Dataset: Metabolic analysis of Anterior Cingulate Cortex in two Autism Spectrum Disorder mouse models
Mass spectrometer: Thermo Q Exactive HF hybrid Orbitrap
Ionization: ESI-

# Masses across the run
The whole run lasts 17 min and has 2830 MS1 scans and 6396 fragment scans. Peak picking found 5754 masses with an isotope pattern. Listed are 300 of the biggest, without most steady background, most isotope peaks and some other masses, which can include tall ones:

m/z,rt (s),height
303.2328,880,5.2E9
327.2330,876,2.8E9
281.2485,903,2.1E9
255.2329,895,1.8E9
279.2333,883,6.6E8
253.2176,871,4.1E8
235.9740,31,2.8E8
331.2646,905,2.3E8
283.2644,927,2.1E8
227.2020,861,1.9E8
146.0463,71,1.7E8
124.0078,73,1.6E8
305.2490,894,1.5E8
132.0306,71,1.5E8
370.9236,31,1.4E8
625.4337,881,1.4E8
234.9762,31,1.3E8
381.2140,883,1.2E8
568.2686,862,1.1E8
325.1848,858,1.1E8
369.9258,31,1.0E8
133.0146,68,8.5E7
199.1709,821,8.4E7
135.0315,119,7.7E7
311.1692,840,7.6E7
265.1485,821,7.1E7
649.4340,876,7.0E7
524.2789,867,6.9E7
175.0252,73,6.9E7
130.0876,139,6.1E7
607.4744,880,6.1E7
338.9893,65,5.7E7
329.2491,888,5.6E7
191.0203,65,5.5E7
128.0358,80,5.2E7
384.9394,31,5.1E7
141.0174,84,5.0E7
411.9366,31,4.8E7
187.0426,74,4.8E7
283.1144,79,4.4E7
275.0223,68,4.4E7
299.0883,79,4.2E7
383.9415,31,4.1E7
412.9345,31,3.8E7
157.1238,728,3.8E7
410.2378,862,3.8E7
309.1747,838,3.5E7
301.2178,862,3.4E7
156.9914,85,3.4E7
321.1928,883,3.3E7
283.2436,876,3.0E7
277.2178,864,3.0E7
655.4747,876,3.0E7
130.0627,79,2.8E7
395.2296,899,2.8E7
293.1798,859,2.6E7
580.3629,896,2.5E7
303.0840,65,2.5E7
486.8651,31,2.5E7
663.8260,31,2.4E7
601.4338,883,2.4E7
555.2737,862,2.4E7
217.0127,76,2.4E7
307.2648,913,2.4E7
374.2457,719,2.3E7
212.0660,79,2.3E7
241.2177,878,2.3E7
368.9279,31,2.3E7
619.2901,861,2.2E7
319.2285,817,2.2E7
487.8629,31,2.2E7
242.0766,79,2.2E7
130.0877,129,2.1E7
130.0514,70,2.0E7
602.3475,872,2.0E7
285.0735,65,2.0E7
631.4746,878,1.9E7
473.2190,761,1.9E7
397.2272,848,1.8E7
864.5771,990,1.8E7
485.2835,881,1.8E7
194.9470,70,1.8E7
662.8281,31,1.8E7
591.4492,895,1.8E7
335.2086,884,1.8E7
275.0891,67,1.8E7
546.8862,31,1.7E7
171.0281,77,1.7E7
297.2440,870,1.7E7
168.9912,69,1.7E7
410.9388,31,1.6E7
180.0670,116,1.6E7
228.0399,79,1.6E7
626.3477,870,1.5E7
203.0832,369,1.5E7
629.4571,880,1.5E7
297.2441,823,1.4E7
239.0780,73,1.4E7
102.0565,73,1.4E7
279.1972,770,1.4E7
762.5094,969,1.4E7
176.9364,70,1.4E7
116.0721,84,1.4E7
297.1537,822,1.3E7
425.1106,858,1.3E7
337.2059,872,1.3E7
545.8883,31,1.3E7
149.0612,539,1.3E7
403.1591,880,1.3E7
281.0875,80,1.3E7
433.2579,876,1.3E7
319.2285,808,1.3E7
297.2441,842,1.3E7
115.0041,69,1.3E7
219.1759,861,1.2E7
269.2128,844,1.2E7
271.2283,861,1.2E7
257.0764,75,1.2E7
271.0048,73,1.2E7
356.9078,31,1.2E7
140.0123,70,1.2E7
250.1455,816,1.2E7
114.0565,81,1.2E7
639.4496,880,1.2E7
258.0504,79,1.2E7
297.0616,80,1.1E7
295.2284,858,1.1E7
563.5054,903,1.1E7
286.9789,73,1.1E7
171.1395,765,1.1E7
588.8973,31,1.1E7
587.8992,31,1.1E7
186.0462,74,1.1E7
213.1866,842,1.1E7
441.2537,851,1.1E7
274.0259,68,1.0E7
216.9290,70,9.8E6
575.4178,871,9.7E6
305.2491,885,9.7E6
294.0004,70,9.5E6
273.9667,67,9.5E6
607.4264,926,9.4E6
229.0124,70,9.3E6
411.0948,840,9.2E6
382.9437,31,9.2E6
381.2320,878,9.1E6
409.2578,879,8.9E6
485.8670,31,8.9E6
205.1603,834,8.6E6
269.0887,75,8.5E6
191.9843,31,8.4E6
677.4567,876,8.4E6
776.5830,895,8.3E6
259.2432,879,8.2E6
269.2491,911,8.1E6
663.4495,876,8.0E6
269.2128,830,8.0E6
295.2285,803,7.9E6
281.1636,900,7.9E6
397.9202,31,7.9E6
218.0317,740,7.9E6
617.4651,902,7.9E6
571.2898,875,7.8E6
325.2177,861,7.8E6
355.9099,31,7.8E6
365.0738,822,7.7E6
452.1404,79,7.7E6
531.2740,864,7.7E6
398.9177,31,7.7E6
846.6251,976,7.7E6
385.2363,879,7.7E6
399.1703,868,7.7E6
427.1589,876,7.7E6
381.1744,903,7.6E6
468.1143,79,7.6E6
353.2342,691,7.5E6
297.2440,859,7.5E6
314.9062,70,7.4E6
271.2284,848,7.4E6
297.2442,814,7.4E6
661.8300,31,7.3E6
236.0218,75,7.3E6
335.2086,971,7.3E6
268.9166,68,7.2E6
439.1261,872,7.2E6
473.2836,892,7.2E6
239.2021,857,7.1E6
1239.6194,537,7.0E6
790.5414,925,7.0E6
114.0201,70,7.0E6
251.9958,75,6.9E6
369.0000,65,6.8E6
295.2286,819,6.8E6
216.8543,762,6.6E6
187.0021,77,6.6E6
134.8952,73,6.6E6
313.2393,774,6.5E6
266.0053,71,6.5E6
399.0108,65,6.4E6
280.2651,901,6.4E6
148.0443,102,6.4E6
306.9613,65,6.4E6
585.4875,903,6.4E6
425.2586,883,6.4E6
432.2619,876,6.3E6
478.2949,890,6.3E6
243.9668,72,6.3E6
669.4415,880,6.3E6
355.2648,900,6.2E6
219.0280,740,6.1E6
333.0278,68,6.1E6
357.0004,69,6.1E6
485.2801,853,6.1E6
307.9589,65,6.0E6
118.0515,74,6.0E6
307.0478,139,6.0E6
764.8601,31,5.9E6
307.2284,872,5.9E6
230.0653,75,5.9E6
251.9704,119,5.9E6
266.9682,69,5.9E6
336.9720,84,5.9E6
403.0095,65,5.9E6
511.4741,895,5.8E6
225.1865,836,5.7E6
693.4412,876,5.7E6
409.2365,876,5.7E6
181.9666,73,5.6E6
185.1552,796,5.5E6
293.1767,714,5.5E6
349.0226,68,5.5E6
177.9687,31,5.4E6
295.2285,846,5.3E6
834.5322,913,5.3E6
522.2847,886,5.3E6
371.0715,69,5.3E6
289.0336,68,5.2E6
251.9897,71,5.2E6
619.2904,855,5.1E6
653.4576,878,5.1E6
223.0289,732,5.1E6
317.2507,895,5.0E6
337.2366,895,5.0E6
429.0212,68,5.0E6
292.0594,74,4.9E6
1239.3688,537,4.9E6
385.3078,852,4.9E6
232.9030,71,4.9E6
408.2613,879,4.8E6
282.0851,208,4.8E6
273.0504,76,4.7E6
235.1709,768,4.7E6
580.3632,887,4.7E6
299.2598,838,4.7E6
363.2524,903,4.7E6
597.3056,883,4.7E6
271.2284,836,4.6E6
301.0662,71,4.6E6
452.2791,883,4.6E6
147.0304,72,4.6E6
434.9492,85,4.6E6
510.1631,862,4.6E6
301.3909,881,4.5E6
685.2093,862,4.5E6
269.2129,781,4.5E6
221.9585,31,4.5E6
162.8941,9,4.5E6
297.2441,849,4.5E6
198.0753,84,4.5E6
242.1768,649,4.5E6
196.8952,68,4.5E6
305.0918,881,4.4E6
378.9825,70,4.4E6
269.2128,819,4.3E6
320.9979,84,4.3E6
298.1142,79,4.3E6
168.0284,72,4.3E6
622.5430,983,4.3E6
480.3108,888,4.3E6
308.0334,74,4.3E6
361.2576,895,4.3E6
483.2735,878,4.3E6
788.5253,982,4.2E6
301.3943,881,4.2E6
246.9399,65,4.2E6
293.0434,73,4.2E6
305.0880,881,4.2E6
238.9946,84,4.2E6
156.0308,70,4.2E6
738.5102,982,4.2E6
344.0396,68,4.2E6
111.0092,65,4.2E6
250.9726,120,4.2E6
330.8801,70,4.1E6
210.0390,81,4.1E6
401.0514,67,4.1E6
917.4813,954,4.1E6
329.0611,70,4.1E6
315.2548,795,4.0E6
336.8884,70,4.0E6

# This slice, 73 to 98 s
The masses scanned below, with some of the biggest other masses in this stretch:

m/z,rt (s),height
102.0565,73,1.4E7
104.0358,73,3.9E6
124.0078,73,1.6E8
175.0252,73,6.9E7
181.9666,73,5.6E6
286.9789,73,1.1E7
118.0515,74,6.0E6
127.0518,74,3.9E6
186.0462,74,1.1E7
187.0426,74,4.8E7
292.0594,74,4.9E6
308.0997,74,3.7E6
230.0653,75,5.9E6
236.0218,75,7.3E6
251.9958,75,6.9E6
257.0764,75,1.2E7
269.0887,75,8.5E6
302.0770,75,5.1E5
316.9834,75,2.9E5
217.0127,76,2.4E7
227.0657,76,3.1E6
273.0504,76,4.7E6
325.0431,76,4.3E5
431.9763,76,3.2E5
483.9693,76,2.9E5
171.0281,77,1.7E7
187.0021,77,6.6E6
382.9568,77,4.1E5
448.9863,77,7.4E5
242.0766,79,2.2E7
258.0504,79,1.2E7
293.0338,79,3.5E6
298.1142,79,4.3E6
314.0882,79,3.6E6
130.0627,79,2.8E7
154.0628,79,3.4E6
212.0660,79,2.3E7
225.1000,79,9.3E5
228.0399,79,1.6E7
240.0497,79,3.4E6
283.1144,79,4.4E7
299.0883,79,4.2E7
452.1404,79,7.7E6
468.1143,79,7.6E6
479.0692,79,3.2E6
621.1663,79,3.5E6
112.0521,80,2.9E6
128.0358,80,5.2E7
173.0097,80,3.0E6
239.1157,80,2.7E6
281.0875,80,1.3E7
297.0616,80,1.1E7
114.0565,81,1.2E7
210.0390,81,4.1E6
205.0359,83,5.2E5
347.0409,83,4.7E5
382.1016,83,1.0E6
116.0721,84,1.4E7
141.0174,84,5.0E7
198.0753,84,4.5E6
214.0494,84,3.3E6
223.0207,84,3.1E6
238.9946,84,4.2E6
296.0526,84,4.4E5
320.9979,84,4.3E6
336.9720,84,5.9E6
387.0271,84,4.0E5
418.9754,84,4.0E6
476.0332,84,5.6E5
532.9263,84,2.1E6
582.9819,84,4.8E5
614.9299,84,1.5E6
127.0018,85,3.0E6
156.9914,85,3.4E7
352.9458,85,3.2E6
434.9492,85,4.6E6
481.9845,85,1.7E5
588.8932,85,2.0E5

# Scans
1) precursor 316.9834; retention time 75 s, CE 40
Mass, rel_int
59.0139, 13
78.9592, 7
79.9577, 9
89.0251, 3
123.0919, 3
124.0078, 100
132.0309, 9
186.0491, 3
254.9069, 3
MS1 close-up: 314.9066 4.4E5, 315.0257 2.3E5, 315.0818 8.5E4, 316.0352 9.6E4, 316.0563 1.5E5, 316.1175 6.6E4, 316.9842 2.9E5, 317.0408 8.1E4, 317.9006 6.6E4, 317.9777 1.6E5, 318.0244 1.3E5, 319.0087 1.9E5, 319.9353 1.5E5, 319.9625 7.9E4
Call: Tentative formulas, best first: C11H10ClN2O3S2-, score 0.27.

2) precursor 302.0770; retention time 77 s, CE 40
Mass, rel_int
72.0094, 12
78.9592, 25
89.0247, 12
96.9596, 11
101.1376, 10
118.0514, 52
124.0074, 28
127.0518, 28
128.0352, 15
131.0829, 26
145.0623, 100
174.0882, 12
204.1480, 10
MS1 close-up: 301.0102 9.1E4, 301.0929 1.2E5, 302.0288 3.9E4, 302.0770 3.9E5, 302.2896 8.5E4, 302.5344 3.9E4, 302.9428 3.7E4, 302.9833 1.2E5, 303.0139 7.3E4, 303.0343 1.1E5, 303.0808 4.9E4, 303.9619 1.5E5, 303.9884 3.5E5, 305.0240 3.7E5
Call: Unassigned.

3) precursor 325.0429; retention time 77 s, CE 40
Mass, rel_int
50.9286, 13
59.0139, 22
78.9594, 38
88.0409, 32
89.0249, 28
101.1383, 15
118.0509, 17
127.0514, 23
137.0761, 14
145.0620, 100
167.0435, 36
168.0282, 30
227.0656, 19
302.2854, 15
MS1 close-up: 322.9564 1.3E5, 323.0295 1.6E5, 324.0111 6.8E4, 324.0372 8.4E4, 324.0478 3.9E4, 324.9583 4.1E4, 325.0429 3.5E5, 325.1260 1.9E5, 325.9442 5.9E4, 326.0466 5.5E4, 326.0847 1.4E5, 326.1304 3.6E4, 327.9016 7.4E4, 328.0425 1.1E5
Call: Losses from the precursor: H3PO4 to 227.0656.

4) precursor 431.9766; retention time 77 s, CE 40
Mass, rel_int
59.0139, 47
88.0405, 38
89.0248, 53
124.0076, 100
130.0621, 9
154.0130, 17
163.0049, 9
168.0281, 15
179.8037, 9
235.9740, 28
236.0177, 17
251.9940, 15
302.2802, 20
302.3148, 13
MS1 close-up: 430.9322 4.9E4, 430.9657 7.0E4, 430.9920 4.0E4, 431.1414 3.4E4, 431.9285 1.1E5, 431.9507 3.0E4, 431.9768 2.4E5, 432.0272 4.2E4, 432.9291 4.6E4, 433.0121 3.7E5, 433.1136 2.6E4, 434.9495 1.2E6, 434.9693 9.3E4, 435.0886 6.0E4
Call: Tentative formulas, best first: C9H11N3O13PS-, score 0.15.

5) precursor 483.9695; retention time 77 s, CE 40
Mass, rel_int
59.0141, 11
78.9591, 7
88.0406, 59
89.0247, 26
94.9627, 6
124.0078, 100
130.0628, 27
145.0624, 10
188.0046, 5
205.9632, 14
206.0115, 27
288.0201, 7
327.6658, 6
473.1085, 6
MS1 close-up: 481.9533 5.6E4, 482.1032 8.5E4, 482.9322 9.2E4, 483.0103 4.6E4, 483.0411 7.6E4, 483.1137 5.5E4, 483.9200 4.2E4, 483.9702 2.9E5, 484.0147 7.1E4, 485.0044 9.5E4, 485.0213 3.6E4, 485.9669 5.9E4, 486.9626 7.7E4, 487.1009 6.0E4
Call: No annotation.

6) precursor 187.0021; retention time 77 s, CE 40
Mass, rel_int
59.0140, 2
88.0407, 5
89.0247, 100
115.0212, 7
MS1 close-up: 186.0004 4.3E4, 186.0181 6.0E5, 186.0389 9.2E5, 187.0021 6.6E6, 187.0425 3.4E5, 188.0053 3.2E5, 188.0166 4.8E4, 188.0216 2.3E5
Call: Tentative formulas, best first: C3H8O7P-, score 0.69. If right, neutral C3H9O7P, [M-H]-. Losses from the precursor: H3PO4 to 89.0247.

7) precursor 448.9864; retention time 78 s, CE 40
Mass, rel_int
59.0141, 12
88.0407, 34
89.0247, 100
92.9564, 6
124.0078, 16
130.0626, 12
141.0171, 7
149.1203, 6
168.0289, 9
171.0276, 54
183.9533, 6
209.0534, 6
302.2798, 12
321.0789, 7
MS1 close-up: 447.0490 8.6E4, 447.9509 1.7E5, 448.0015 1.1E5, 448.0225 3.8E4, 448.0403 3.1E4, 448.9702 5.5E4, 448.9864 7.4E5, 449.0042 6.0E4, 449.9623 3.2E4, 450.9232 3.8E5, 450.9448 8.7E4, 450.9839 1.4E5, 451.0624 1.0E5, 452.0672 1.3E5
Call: Unknown.

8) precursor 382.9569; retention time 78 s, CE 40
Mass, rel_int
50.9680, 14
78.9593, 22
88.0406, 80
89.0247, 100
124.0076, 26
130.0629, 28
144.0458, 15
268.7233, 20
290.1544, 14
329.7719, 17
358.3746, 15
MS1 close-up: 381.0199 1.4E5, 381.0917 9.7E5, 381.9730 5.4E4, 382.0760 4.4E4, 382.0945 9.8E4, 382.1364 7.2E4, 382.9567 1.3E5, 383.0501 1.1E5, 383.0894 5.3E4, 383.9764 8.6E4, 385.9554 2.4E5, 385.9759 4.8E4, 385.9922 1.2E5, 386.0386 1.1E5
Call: Unknown. The spectrum may be mixed.

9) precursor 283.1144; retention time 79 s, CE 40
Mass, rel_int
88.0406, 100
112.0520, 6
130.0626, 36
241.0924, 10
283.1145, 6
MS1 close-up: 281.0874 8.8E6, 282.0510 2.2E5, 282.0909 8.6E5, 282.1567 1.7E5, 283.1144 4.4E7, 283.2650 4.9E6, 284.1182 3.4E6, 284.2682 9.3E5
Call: Unassigned.

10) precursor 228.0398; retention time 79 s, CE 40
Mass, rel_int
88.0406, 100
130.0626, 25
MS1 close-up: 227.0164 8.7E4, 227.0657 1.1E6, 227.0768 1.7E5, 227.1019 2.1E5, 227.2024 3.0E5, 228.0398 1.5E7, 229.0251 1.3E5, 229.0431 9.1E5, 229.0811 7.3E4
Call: Best ion formula, uncertain: C4H11N3O6P-. Another ion of the same compound would help confirm this.

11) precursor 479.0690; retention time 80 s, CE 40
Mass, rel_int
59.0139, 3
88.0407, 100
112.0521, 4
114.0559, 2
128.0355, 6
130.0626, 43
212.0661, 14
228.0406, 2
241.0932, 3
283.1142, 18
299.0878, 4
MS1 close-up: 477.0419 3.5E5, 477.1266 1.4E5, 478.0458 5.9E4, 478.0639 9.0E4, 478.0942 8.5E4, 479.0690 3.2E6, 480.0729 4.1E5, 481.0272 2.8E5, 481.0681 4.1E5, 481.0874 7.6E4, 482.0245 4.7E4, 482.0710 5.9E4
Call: Not annotated.

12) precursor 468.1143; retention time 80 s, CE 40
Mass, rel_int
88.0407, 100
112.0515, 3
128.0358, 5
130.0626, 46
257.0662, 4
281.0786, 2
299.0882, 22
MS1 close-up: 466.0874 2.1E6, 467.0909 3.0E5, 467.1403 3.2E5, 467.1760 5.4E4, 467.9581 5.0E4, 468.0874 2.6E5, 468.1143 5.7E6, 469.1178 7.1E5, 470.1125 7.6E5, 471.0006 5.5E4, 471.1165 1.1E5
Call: No annotation.

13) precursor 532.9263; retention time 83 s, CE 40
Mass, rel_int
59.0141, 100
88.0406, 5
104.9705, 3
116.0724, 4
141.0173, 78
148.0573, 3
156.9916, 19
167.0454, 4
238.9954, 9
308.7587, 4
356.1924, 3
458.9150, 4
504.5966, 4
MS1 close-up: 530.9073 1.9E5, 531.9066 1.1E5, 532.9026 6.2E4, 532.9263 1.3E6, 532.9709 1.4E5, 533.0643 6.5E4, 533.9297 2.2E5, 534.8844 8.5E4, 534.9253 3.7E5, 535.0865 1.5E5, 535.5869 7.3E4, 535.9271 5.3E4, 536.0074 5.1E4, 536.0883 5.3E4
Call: No confident match or formula.

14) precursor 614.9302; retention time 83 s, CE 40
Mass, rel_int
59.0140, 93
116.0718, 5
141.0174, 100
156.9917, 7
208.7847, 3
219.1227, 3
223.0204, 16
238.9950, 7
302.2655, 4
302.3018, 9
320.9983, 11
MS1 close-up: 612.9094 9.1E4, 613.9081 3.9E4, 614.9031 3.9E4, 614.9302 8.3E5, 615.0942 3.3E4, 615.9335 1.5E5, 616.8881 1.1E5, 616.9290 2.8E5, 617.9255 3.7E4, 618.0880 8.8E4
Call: Unassigned.

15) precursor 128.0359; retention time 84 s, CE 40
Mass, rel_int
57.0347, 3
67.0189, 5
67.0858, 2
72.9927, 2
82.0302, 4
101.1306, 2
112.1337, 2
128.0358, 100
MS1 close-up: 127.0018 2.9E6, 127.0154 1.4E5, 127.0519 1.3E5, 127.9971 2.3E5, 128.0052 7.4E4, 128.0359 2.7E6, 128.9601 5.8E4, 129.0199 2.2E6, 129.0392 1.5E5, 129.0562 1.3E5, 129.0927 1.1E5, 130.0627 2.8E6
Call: Composition C5H6NO3-; not identified further.

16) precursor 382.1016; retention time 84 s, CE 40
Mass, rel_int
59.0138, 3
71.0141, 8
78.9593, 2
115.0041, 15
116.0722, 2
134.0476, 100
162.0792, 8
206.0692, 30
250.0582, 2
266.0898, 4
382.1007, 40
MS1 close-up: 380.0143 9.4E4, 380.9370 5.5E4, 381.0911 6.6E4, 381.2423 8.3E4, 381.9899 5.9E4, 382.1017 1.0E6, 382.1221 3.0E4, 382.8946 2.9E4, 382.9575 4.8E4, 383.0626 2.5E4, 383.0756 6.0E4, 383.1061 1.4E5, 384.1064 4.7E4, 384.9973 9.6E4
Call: [M-H]-, C14H17N5O8, O=C(O)CC(Nc1ncnc2c1ncn2C1OC(CO)C(O)C1O)C(=O)O, S-N6-succinyladenosine [level 2]

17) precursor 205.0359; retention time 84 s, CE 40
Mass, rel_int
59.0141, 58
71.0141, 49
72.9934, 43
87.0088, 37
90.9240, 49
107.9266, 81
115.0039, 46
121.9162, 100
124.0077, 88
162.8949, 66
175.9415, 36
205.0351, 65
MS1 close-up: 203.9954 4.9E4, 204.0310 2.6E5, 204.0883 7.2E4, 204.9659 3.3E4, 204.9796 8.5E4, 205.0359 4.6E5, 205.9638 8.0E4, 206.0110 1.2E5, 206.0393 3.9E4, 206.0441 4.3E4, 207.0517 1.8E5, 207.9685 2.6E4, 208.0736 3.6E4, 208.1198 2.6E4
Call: Peaks explained: 115.0039 C4H3O4-, 87.0088 C3H3O3-, 72.9934 C2HO3-, 71.0141 C3H3O2-, 59.0141 C2H3O2-. Ion C7H9O7-, likely [M-H]- of C7H10O7; structure open. Much of the strong signal is not assigned to this ion.

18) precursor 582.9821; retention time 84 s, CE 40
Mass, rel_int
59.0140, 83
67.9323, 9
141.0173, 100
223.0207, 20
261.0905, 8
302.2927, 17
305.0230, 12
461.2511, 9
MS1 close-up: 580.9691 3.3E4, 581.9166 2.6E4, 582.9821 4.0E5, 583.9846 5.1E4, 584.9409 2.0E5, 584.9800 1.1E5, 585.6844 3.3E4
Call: Likely salt cluster ion: C12H21O16PNa4K-.

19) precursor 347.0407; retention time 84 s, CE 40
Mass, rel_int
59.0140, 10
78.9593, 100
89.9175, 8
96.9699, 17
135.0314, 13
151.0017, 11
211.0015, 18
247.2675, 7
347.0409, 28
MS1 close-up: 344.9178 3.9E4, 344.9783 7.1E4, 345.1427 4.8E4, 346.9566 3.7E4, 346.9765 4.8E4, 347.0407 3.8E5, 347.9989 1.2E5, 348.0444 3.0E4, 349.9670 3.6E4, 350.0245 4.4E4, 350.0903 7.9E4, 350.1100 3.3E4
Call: Likely Inosine-5'-monophosphate, O=c1nc[nH]c2c1ncn2C1OC(COP(=O)(O)O)C(O)C1O (C10H13N4O8P, [M-H]-). Likely class: Purine nucleotides.
Structure candidates for C10H13N4O8P [M-H]-, most likely first:
Inosine-5'-monophosphate, O=c1nc[nH]c2c1ncn2C1OC(COP(=O)(O)O)C(O)C1O: 0.89
other: 0.11

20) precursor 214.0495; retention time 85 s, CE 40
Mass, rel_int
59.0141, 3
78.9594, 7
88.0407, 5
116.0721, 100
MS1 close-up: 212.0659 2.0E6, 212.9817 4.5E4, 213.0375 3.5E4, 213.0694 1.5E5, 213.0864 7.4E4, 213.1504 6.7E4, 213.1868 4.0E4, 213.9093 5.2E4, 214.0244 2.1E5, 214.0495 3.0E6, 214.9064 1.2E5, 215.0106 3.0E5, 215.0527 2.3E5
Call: Ion C5H13NO6P-, likely [M+HCOO]- of C4H12NO4P; structure open. Likely class: Organic phosphoric acids and derivatives. Another ion of the same compound would help confirm this.

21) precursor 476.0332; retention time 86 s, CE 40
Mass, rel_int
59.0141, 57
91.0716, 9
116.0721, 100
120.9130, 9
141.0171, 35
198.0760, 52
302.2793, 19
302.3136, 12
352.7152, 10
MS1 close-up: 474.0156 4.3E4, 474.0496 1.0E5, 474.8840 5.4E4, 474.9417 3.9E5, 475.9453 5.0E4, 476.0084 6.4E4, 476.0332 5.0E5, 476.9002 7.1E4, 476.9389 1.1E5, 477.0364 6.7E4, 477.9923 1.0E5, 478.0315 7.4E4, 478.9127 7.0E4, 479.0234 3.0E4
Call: Unknown.

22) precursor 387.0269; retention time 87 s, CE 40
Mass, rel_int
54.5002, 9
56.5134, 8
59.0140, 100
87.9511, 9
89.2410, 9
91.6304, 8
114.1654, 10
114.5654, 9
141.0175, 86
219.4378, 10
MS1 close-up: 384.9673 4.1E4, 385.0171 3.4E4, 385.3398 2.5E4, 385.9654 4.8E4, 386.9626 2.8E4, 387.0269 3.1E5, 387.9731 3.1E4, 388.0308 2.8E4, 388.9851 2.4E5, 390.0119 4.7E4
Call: Likely salt cluster ion: C10H15O10Na4-. This scan alone may not settle the call.

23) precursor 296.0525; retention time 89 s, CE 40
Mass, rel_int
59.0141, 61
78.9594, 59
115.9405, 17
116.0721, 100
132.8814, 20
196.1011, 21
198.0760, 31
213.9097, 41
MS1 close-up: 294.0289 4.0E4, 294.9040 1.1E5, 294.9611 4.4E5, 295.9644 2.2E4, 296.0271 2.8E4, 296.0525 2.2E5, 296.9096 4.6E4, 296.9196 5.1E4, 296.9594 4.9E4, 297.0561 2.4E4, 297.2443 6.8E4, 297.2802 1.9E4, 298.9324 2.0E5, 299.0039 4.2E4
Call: Losses from the precursor: H3PO4 to 198.0760.

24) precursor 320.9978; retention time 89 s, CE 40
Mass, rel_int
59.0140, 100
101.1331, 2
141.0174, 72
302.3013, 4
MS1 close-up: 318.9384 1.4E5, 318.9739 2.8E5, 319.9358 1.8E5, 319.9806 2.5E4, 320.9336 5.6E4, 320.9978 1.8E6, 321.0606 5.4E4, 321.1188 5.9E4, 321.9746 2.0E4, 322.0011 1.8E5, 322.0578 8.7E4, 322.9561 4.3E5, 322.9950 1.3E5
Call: Likely salt cluster ion: C6H12O10PNa2-.

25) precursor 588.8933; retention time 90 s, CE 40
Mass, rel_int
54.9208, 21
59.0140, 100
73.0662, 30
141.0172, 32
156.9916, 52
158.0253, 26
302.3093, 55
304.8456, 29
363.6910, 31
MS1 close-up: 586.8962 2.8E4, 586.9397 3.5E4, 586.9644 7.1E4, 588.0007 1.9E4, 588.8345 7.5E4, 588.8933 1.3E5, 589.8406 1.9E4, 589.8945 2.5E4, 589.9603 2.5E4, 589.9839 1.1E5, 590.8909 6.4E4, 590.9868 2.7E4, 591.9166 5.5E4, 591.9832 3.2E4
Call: No confident match or formula.

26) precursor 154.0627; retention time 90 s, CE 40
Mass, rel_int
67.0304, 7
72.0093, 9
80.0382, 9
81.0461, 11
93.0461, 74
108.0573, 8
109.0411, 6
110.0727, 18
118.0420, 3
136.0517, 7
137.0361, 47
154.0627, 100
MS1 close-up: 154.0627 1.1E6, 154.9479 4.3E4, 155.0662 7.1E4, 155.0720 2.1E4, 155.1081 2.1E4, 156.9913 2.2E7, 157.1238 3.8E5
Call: Neutral formula C6H9N3O2 ([M-H]-); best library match histidine, SMILES OC(=O)C(N)Cc1c[nH]cn1. Isomers are not excluded. (Organic acids and derivatives / Carboxylic acids and derivatives)

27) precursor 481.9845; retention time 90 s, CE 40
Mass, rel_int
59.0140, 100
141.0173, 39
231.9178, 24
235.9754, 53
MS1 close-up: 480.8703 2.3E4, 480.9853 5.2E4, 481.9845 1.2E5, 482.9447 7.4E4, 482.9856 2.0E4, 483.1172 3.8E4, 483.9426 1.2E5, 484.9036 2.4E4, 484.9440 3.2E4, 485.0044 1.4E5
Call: Likely salt cluster ion: C10H17NO12PNa3K-.

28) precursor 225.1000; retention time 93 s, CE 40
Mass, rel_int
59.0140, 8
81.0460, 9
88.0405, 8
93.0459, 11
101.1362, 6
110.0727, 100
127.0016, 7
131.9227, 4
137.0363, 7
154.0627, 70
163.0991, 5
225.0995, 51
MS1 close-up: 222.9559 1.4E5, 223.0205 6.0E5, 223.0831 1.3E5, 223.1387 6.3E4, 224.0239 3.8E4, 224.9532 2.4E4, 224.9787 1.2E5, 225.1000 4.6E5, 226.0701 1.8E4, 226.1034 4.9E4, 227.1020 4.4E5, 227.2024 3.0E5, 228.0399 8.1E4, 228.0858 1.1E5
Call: Ion C9H13N4O3-, likely [M-H]- of C9H14N4O3; structure open.
Structure candidates for C9H14N4O3 [M-H]-, most likely first:
Alanylhistidine, CC(N)C(=O)NC(Cc1cnc[nH]1)C(=O)O: 0.42
Carnosine, NCCC(=O)NC(Cc1cnc[nH]1)C(=O)O: 0.34
other: 0.24

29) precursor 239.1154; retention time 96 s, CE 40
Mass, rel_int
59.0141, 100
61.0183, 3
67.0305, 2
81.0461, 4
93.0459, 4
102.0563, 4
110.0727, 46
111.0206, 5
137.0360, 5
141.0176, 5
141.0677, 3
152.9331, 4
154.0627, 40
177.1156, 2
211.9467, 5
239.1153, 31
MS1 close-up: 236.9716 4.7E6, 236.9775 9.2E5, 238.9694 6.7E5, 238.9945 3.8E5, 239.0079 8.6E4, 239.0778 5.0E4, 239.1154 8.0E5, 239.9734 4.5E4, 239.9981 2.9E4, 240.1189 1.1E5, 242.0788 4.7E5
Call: Ion C10H15N4O3-, likely [M-H]- of C10H16N4O3; structure open.
Structure candidates for C10H16N4O3 [M-H]-, most likely first:
Homocarnosine, NCCCC(=O)NC(Cc1cnc[nH]1)C(=O)O: 0.24
2-(2-aminobutanoylamino)-3-(1H-imidazol-5-yl)propanoic acid, CCC(N)C(=O)NC(Cc1cnc[nH]1)C(=O)O: 0.03
other: 0.73

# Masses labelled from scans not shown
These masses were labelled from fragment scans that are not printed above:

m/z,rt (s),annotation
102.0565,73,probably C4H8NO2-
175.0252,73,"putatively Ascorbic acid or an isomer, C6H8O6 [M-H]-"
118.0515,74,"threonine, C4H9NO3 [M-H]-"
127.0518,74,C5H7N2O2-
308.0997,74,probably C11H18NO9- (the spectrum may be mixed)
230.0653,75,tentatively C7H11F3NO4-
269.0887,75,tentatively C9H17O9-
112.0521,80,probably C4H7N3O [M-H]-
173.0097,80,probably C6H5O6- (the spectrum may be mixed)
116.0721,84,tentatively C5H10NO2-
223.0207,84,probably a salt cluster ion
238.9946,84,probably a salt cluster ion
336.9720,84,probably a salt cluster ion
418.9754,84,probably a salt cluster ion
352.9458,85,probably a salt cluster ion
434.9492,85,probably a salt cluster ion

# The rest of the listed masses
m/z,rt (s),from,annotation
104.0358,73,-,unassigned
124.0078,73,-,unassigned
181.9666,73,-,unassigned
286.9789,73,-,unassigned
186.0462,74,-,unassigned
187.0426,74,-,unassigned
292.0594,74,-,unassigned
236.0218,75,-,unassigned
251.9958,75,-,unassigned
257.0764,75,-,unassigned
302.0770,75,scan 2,unassigned
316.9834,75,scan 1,unassigned
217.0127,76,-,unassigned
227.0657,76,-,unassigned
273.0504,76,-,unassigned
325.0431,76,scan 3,unassigned
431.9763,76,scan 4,unassigned
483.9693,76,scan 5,unassigned
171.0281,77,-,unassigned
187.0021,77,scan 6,unassigned
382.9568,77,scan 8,unassigned
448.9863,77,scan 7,unassigned
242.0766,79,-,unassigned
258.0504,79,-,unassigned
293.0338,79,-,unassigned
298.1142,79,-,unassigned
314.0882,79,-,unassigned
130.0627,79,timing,probably an in-source fragment of the molecule that gives 228.0399 (tentatively C4H11N3O6P-)
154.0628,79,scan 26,"putatively histidine, C6H9N3O2 [M-H]-"
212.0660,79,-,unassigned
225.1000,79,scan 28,probably C9H14N4O3 [M-H]-
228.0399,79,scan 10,tentatively C4H11N3O6P-
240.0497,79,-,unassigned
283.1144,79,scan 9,unassigned
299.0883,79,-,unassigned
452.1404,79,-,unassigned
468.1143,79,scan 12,unassigned
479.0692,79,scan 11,unassigned
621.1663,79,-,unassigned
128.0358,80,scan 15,C5H6NO3-
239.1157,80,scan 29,probably C10H16N4O3 [M-H]-
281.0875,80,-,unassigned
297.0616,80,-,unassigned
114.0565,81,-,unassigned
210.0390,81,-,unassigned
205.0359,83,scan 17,probably C7H10O7 [M-H]- (the spectrum may be mixed)
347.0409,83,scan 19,"likely Inosine-5'-monophosphate, C10H13N4O8P [M-H]-"
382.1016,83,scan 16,"putatively S-N6-succinyladenosine, C14H17N5O8 [M-H]-"
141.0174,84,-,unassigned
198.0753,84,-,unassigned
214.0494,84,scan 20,probably C4H12NO4P [M+HCOO]-
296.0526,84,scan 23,unassigned
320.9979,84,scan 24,probably a salt cluster ion
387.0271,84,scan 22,probably a salt cluster ion
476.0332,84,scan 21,unassigned
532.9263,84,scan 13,unassigned
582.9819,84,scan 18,probably a salt cluster ion
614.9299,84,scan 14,unassigned
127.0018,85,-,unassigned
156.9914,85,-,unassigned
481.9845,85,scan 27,probably a salt cluster ion
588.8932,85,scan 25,unassigned